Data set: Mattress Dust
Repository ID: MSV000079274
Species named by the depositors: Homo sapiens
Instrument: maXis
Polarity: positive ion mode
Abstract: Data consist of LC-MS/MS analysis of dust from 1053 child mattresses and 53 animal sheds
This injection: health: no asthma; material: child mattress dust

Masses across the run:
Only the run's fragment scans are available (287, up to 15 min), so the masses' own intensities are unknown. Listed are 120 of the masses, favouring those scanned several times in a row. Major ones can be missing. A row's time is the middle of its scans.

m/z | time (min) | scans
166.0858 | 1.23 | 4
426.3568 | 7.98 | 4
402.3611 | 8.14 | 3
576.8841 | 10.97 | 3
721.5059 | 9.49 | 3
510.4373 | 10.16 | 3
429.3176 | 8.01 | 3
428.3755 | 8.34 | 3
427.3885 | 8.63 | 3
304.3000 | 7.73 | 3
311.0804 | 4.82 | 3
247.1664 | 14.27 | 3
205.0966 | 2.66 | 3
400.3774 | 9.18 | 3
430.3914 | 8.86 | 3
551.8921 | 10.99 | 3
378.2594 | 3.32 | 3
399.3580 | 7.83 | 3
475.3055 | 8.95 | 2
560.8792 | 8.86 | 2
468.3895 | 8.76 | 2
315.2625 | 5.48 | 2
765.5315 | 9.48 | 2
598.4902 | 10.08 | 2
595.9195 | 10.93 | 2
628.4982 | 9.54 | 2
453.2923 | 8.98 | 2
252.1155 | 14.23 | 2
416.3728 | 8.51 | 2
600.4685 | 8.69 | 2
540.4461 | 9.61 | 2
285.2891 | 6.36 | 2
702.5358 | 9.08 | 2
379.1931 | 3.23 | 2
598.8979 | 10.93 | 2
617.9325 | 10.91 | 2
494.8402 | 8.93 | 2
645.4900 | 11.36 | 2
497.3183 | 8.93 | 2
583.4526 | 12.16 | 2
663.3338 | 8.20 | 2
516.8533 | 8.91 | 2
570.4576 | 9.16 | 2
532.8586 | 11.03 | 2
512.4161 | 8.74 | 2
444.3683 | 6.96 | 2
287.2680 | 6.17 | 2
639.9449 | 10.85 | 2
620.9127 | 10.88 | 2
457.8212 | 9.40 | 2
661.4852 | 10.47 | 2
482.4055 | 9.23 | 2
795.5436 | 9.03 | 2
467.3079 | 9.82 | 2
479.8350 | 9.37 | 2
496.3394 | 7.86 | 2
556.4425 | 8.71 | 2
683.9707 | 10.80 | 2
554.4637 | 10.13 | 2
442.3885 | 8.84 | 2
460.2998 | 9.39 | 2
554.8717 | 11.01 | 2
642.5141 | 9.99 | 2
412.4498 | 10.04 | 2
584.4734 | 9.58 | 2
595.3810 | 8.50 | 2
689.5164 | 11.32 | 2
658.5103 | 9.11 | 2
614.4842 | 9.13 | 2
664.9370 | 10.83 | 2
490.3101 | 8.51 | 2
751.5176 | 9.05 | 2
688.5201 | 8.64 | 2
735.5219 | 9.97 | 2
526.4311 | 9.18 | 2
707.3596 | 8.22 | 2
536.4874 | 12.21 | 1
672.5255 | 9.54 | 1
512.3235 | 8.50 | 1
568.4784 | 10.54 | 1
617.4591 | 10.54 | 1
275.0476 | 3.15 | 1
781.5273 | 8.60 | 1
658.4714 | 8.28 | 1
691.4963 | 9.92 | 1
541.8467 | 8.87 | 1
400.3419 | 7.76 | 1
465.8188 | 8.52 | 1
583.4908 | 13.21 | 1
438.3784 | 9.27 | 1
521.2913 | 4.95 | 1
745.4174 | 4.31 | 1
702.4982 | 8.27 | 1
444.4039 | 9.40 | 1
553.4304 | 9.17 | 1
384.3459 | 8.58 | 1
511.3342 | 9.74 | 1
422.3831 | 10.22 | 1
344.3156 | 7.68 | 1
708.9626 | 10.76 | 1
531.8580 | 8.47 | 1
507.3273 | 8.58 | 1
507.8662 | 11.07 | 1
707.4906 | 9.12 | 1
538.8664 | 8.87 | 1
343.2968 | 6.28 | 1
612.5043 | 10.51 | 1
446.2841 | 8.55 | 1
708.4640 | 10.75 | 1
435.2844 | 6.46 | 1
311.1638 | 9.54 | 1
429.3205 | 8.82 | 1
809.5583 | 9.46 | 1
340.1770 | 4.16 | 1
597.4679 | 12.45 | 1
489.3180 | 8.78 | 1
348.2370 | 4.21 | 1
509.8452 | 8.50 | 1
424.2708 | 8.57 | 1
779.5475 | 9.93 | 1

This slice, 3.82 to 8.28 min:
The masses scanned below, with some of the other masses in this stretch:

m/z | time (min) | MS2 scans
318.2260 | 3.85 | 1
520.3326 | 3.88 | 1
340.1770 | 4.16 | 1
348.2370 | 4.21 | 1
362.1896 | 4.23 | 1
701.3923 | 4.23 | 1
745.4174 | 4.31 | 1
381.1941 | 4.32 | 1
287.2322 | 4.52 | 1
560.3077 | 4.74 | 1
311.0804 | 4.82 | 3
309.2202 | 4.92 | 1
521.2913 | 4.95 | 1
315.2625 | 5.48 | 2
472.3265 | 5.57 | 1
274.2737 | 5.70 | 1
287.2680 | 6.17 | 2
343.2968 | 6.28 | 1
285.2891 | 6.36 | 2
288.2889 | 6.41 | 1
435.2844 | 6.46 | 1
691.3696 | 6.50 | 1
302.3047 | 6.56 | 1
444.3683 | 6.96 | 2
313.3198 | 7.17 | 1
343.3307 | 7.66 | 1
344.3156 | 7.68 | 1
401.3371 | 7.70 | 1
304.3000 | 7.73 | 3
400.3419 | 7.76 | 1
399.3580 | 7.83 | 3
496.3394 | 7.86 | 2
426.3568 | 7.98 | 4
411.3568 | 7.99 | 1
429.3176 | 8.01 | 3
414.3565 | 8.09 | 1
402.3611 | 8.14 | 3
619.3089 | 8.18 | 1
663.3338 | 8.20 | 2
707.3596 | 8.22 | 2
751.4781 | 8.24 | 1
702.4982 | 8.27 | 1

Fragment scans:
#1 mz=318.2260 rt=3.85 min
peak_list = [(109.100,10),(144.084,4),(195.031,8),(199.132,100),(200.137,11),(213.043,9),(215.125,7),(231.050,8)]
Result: Candidate ion formulas, none certain: C16H32NO5+ 0.44.

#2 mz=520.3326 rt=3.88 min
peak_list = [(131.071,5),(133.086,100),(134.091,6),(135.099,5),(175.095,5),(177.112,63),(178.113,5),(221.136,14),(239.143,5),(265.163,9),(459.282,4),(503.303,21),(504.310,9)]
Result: [M+NH4]+ of C22H46O12, probably undecaethylene glycol, OCCOCCOCCOCCOCCOCCOCCOCCOCCOCCOCCO. Confidence 0.85. Likely class: Organooxygen compounds.
Peak assignments: 503.303: C22H47O12+; 265.163: C12H25O6+; 239.143: C17H19O+; 221.136: C10H21O5+; 175.095: C8H15O4+; 131.071: C6H11O3+
Chance of each structure for C22H46O12 [M+NH4]+: undecaethylene glycol, OCCOCCOCCOCCOCCOCCOCCOCCOCCOCCOCCO 0.85; none of these 0.15

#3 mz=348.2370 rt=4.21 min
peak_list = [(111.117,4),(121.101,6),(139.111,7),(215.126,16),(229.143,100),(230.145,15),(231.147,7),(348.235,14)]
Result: Tentative composition C17H34NO6+. Confidence 0.67.
Peak assignments: 348.235: precursor; 229.143: C12H21O4+; 215.126: C11H19O4+; 139.111: C9H15O+; 121.101: C9H13+; 111.117: C8H15+

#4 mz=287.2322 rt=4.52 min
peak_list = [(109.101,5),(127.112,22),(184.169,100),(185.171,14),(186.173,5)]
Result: [M+H]+ of C15H30N2O3, probably carboxymethyl-dimethyl-[3-(octanoylamino)propyl]azanium, CCCCCCCC(=O)NCCC[N+](C)(C)CC(=O)[O-]. Confidence 0.82.
Peak assignments: 184.169: C11H22NO+; 127.112: C8H15O+; 109.101: C8H13+
Chance of each structure for C15H30N2O3 [M+H]+: carboxymethyl-dimethyl-[3-(octanoylamino)propyl]azanium, CCCCCCCC(=O)NCCC[N+](C)(C)CC(=O)[O-] 0.82; none of these 0.18

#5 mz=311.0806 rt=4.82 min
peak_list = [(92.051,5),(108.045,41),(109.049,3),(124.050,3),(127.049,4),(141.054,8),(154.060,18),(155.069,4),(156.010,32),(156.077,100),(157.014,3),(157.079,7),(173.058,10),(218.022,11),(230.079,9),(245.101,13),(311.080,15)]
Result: [M+H]+ of C12H14N4O4S, probably Sulfadimethoxine, COc1cc(NS(=O)(=O)c2ccc(N)cc2)nc(OC)n1. Confidence 0.78. Likely class: Benzene and substituted derivatives.
Peak assignments: 311.080: precursor; 245.101: C12H13N4O2+; 218.022: C6H8N3O4S+; 156.077: C6H10N3O2+; 156.010: C6H6NO2S+; 154.060: C6H8N3O2+; 141.054: C7H9O3+; 127.049: C5H7N2O2+; 108.045: C6H6NO+
Chance of each structure for C12H14N4O4S [M+H]+: Sulfadimethoxine, COc1cc(NS(=O)(=O)c2ccc(N)cc2)nc(OC)n1 0.78; sulphamoprine, COc1cc(OC)nc(NS(=O)(=O)c2ccc(N)cc2)n1 0.09; Sulfadoxine, COc1ncnc(NS(=O)(=O)c2ccc(N)cc2)c1OC 0.05; none of these 0.08

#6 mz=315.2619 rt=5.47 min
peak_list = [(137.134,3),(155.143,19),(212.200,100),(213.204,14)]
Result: [M+H]+ of C17H34N2O3; best candidate, uncertain: 2-[3-(decanoylamino)propyl-dimethylazaniumyl]acetate, CCCCCCCCCC(=O)NCCC[N+](C)(C)CC(=O)[O-]. Confidence 0.54.
Peak assignments: 212.200: C13H26NO+; 155.143: C10H19O+
Chance of each structure for C17H34N2O3 [M+H]+: 2-[3-(decanoylamino)propyl-dimethylazaniumyl]acetate, CCCCCCCCCC(=O)NCCC[N+](C)(C)CC(=O)[O-] 0.54; none of these 0.46

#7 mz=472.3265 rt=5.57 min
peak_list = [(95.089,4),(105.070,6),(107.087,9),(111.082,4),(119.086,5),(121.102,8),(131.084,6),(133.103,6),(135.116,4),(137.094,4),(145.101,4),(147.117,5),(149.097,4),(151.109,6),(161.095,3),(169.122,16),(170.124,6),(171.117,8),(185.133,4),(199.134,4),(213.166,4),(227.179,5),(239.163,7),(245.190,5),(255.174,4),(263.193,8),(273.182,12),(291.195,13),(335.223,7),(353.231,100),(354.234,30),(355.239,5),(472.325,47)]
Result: Low-mass fragments fit 121.102 C9H13+, 107.087 C8H11+, 105.070 C8H9+.

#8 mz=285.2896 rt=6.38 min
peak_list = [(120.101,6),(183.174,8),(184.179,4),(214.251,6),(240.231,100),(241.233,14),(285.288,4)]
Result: Likely N-[3-(Dimethylamino)propyl]dodecanamide, CCCCCCCCCCCC(=O)NCCCN(C)C or a close isomer (C17H36N2O, [M+H]+). Confidence 0.89. Likely class: Fatty Acyls.
Peak assignments: 285.288: precursor; 240.231: C15H30NO+; 214.251: C14H32N+; 183.174: C12H23O+

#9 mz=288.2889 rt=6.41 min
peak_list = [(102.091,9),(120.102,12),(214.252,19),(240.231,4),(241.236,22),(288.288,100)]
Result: Ion formula C17H38NO2+; adduct and structure open. Confidence 1.00.
Peak assignments: 288.288: precursor; 240.231: C15H30NO+; 214.252: C14H32N+; 120.102: C5H14NO2+; 102.091: C5H12NO+

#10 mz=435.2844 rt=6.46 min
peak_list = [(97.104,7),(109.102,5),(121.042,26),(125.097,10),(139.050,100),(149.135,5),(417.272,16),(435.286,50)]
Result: Likely formula C24H38N2O5 ([M+H]+, ion C24H39N2O5+). Confidence 0.82.
Peak assignments: 435.286: precursor; 417.272: C24H37N2O4+; 139.050: C6H7N2O2+; 125.097: C8H13O+; 109.102: C8H13+
Chance of each structure for C24H38N2O5 [M+H]+: O=C(O)CCCCCCCCCCCCCCCCC(=O)Nc1ncccc1C(=O)O (in silico) 0.11; none of these 0.89

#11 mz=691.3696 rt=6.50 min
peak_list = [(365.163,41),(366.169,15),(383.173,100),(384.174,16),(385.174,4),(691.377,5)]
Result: Candidate ion formulas, none certain: C37H55O12+ 0.14.

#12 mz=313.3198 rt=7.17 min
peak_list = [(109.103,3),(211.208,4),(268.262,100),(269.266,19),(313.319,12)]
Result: Likely N-[3-(dimethylamino)propyl]tetradecanamide, CCCCCCCCCCCCCC(=O)NCCCN(C)C or a close isomer (C19H40N2O, [M+H]+). Confidence 0.81. Likely class: Fatty Acyls.
Peak assignments: 313.319: precursor; 268.262: C17H34NO+

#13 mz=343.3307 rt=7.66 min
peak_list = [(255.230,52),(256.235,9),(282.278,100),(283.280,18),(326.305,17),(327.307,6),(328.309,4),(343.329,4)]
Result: Likely formula C20H42N2O2 ([M+H]+, ion C20H43N2O2+). Confidence 0.98.
Peak assignments: 343.329: precursor; 326.305: C20H40NO2+; 282.278: C18H36NO+; 255.230: C16H31O2+

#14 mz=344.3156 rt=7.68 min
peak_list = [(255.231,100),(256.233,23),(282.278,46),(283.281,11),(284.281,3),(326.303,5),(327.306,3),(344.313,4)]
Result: Tentative composition C20H42NO3+. Confidence 0.74.
Peak assignments: 344.313: precursor; 326.303: C20H40NO2+; 282.278: C18H36NO+; 255.231: C16H31O2+

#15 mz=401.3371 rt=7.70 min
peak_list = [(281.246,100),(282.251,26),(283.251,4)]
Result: Likely formula C22H44N2O4 ([M+H]+, ion C22H45N2O4+). Confidence 0.70.
Peak assignments: 281.246: C18H33O2+
Chance of each structure for C22H44N2O4 [M+H]+: CCCCCCCCCCCCCCCC(=O)NCCN(CCO)CC(=O)O 0.46; none of these 0.54

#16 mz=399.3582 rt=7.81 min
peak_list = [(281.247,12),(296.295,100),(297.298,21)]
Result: Likely pendecamaine, CCCCCCCCCCCCCCCC(=O)NCCC[N+](C)(C)CC(=O)[O-] or a close isomer (C23H46N2O3, [M+H]+). Confidence 0.80.
Peak assignments: 296.295: C19H38NO+; 281.247: C18H33O2+

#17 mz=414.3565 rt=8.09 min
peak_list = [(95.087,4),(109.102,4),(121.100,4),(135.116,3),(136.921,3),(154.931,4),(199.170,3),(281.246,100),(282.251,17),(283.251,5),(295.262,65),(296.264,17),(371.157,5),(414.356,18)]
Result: Tentative composition C24H48NO4+. Confidence 0.66.
Peak assignments: 414.356: precursor; 295.262: C19H35O2+; 281.246: C18H33O2+; 109.102: C8H13+; 95.087: C7H11+
Chance of each structure for C24H48NO4 [M]+: 2-(3-acetyloxyheptadecanoyloxy)ethyl-trimethylazanium, CCCCCCCCCCCCCCC(CC(=O)OCC[N+](C)(C)C)OC(C)=O 0.13; CCCCCCCCCCCCCC(CC(=O)OCC[N+](C)(C)C)OC(=O)CC 0.05; none of these 0.82

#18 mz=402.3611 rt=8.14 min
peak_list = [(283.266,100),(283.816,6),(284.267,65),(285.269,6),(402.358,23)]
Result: [M]+ of C23H48NO4; a weak lead is 2-hexadecanoyloxyethyl-bis(2-hydroxyethyl)-methylazanium, CCCCCCCCCCCCCCCC(=O)OCC[N+](C)(CCO)CCO or something close to it. Confidence 0.70.
Peak assignments: 402.358: precursor; 283.266: C18H35O2+

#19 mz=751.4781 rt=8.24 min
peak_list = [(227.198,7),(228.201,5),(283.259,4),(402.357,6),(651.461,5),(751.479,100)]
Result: Ion formula C36H72NaO14+; adduct and structure open. Another ion of the same compound would help confirm this.

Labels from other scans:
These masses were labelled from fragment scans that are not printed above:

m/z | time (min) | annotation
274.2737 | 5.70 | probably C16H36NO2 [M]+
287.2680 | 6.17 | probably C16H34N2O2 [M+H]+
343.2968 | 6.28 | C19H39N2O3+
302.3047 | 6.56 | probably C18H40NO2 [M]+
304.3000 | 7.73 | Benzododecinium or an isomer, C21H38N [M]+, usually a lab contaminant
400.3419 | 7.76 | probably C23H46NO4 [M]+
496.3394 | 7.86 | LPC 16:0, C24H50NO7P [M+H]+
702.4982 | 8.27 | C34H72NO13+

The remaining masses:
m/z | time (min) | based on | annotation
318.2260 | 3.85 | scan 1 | unassigned
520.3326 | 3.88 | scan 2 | likely undecaethylene glycol, C22H46O12 [M+NH4]+, usually a lab contaminant
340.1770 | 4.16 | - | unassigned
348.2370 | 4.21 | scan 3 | tentatively C17H34NO6+
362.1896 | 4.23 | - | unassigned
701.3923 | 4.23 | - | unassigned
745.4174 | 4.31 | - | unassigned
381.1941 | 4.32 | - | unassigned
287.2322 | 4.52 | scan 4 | likely carboxymethyl-dimethyl-[3-(octanoylamino)propyl]azanium, C15H30N2O3 [M+H]+, usually a lab contaminant
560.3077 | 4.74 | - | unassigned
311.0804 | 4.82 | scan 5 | likely Sulfadimethoxine, C12H14N4O4S [M+H]+, often an added standard
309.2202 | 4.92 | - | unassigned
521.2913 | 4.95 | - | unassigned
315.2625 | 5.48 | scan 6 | tentatively 2-[3-(decanoylamino)propyl-dimethylazaniumyl]acetate, C17H34N2O3 [M+H]+, usually a lab contaminant
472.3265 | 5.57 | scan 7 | unassigned
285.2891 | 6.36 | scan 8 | likely N-[3-(Dimethylamino)propyl]dodecanamide or an isomer, C17H36N2O [M+H]+, usually a lab contaminant
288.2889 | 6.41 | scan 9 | C17H38NO2+
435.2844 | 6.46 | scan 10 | probably C24H38N2O5 [M+H]+
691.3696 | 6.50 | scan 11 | unassigned
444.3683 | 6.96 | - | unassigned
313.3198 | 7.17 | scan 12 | likely N-[3-(dimethylamino)propyl]tetradecanamide or an isomer, C19H40N2O [M+H]+, usually a lab contaminant
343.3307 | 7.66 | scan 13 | probably C20H42N2O2 [M+H]+
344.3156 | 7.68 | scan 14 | tentatively C20H42NO3+
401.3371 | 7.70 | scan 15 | probably C22H44N2O4 [M+H]+
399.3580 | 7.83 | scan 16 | likely pendecamaine or an isomer, C23H46N2O3 [M+H]+, usually a lab contaminant
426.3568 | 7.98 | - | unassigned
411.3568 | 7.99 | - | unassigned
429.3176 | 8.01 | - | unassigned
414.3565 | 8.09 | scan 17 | tentatively C24H48NO4+
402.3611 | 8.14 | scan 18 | tentatively 2-hexadecanoyloxyethyl-bis(2-hydroxyethyl)-methylazanium or an isomer, C23H48NO4 [M]+, usually a lab contaminant
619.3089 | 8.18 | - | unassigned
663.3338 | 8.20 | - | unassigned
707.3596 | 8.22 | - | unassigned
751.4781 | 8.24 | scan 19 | probably C36H72NaO14+